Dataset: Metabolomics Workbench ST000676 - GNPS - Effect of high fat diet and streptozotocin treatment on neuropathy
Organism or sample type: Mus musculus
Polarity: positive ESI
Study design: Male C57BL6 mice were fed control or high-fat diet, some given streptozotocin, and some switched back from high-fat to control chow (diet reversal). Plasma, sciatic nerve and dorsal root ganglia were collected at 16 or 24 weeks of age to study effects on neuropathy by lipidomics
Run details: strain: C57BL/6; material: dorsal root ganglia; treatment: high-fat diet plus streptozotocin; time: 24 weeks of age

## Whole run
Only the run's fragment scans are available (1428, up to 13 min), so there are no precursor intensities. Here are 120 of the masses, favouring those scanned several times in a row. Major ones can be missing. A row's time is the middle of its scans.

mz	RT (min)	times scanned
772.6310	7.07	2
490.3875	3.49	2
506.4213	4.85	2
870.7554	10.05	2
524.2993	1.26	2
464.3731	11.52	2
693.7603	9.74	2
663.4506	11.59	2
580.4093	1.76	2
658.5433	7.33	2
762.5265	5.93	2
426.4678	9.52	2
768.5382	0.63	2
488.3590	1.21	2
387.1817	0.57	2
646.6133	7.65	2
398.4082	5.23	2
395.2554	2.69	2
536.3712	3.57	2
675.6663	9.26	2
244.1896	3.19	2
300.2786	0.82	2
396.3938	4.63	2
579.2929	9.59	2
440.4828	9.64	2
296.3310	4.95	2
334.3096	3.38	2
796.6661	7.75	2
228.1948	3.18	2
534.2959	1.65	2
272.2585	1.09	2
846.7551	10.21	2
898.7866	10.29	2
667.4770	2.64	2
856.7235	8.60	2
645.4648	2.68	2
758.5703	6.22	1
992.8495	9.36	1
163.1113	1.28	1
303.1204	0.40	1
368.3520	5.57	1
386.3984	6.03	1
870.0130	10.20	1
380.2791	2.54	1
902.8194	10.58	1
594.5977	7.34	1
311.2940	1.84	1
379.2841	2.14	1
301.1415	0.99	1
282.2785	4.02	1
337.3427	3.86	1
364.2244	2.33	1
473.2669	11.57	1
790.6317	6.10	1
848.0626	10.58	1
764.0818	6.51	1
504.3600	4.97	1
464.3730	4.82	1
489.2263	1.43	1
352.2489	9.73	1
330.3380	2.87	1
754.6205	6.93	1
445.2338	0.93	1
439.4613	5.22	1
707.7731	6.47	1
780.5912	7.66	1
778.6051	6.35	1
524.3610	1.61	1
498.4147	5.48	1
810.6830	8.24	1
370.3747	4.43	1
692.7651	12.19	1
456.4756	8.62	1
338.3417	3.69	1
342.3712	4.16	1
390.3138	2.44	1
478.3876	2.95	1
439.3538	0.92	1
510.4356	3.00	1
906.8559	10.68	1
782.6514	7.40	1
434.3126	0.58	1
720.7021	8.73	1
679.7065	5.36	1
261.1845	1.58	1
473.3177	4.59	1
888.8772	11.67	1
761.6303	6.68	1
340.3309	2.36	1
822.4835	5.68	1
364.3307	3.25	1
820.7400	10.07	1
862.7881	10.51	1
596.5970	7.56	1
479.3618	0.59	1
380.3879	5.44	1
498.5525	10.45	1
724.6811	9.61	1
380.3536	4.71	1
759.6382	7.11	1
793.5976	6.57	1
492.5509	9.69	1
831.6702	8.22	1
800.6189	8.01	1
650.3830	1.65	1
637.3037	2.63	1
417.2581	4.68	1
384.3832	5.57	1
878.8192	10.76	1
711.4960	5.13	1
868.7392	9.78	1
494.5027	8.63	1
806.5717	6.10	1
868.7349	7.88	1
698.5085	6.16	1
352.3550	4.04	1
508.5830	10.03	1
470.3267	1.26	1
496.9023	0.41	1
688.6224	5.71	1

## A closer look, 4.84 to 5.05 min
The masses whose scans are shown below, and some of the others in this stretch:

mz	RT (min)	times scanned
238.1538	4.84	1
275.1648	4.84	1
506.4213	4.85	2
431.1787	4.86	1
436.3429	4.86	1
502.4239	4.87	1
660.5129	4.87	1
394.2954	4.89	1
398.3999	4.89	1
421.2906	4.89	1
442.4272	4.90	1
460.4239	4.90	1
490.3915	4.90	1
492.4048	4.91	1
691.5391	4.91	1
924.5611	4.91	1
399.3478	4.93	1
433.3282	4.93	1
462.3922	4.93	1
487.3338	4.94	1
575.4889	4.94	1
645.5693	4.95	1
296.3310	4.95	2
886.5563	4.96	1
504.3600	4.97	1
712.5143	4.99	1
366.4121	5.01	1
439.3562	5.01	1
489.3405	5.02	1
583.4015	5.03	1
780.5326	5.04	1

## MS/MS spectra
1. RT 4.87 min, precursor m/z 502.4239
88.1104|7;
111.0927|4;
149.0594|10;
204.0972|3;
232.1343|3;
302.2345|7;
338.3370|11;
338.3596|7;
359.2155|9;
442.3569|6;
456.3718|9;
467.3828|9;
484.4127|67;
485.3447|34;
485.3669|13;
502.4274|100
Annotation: Best ion formula, uncertain: C32H56NO3+. A better scan would help confirm this.

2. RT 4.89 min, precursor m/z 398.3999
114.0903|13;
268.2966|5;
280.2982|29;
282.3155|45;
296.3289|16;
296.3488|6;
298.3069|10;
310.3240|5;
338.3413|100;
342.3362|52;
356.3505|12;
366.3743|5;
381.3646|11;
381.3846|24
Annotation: Best ion formula, uncertain: C25H52NO2+. Estimated probability 0.77.
Peak formulas, by exact mass: m/z 114.0903 C6H12NO+; m/z 280.2982 C19H38N+; m/z 282.3155 C19H40N+; m/z 338.3413 C22H44NO+; m/z 342.3362 C21H44NO2+; m/z 356.3505 C22H46NO2+; m/z 366.3743 C24H48NO+

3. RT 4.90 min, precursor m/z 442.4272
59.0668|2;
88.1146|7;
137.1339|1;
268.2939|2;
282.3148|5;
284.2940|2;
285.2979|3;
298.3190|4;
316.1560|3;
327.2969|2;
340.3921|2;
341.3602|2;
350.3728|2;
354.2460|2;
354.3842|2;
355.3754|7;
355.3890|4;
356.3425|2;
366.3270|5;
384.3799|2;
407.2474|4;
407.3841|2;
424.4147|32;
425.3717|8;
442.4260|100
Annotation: Best ion formula, uncertain: C27H56NO3+.

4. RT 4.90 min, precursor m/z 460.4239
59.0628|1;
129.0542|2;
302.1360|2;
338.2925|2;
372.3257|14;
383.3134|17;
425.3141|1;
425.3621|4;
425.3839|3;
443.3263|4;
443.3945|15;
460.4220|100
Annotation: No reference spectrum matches. Formula: undetermined. Precursor loses NH3 to 443.3945, H2O + NH3 to 425.3839.

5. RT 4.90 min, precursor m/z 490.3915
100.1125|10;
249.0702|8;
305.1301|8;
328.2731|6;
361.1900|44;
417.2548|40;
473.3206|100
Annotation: Best ion formula, uncertain: C30H52NO4+. A better scan would help confirm this. Some main peaks are unassigned, so the spectrum may be mixed.

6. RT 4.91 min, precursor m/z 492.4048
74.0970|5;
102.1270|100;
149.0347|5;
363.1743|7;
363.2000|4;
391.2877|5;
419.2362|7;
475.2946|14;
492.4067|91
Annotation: Best ion formula, uncertain: C30H54NO4+. A better scan would help confirm this. Estimated probability 0.80.

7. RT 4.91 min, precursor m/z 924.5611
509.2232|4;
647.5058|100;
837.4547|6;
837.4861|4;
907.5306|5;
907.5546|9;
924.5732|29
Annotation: The ion is C49H83NO13P+. Estimated probability 1.00. Likely class: Glycerophospholipids.
Peak formulas, by exact mass: m/z 837.4547 C44H70O13P+; m/z 837.4861 C45H74O12P+; m/z 907.5306 C49H80O13P+

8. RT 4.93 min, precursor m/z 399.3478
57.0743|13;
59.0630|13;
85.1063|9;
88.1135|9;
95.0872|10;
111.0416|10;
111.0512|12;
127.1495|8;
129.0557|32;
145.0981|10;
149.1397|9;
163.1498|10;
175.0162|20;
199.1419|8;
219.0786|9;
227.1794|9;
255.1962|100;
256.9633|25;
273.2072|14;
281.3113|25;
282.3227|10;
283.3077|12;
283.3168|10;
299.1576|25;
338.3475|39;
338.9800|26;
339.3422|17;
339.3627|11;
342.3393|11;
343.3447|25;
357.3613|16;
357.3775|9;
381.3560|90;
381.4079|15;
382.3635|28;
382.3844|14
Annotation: Best ion formula, uncertain: C24H47O4+.

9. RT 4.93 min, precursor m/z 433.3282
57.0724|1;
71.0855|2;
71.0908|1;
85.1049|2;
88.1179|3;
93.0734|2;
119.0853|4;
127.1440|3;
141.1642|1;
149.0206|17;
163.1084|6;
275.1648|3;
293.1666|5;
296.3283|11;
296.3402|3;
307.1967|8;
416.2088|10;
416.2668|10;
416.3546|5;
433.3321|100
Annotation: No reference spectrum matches. Formula: undetermined. Small ions: 119.0853 C9H11+, 71.0855 C5H11+.

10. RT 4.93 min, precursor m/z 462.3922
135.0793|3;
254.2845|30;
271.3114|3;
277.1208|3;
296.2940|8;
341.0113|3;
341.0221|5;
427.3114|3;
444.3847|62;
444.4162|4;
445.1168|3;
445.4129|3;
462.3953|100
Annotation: Likely formula C29H51NO3 ([M+H]+, ion C29H52NO3+). Estimated probability 0.71.
Peak formulas, by exact mass: m/z 254.2845 C17H36N+; m/z 296.2940 C19H38NO+; m/z 444.3847 C29H50NO2+; m/z 462.3953 C29H52NO3+ (precursor)

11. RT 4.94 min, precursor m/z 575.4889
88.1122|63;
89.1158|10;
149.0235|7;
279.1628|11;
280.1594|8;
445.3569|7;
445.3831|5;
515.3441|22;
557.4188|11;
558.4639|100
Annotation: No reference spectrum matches. Candidate ion formulas, none certain: C34H63N4O3+ 0.64. Under C34H63N4O3+: assigned ions: 558.4639 C34H60N3O3+, 149.0235 C8H5O3+, 88.1122 C5H14N+.

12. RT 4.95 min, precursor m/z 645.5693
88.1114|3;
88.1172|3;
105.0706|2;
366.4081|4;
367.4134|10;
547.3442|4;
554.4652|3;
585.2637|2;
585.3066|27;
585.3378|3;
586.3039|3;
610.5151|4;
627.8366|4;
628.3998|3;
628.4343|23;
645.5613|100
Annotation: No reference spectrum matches. Formula: undetermined. Small ions: 105.0706 C8H9+, 88.1114 C5H14N+.

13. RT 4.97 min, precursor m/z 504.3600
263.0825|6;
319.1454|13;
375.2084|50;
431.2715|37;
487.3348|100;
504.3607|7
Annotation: Best ion formula, uncertain: C30H51NO3P+. This ion alone may not settle the call. Estimated probability 0.85.
Peak formulas, by exact mass: m/z 263.0825 C14H16O3P+; m/z 319.1454 C18H24O3P+; m/z 375.2084 C22H32O3P+; m/z 431.2715 C26H40O3P+; m/z 487.3348 C30H48O3P+; m/z 504.3607 C30H51NO3P+ (precursor)

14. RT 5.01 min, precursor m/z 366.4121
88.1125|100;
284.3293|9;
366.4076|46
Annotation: Best ion formula, uncertain: C25H52N+. Estimated probability 0.59.
Peak formulas, by exact mass: m/z 88.1125 C5H14N+; m/z 284.3293 C19H42N+; m/z 366.4076 C25H52N+ (precursor)

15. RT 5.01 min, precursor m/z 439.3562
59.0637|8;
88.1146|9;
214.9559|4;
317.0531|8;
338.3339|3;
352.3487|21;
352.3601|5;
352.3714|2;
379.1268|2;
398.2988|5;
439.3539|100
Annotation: Best ion formula, uncertain: C28H48NaO2+. This ion alone may not settle the call.

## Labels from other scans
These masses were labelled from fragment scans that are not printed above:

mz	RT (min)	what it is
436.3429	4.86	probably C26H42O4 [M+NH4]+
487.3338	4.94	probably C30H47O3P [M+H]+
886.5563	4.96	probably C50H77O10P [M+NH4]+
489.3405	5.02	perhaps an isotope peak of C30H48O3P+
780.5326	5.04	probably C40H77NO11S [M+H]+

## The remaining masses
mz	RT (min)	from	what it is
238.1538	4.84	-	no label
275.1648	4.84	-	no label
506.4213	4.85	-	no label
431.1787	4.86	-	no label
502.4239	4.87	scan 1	tentatively C32H56NO3+
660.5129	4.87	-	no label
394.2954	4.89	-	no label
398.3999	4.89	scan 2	tentatively C25H52NO2+
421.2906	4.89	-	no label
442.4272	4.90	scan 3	tentatively C27H56NO3+
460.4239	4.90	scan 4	no label
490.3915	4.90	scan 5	tentatively C30H52NO4+ (the spectrum may be mixed)
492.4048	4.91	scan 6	tentatively C30H54NO4+
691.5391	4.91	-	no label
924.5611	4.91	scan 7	C49H83NO13P+
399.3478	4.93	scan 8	tentatively C24H47O4+
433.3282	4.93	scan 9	no label
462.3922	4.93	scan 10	probably C29H51NO3 [M+H]+
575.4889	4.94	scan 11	no label
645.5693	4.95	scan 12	no label
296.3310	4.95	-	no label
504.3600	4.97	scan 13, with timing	probably [M+NH4]+ of the molecule that gives 487.3338 (C30H47O3P)
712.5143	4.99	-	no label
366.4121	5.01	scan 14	tentatively C25H52N+
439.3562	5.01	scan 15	tentatively C28H48NaO2+
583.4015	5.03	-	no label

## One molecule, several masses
- At 4.94 min, 2 masses probably come from one molecule, C30H47O3P: 487.3338 [M+H]+ and 504.3600 [M+NH4]+.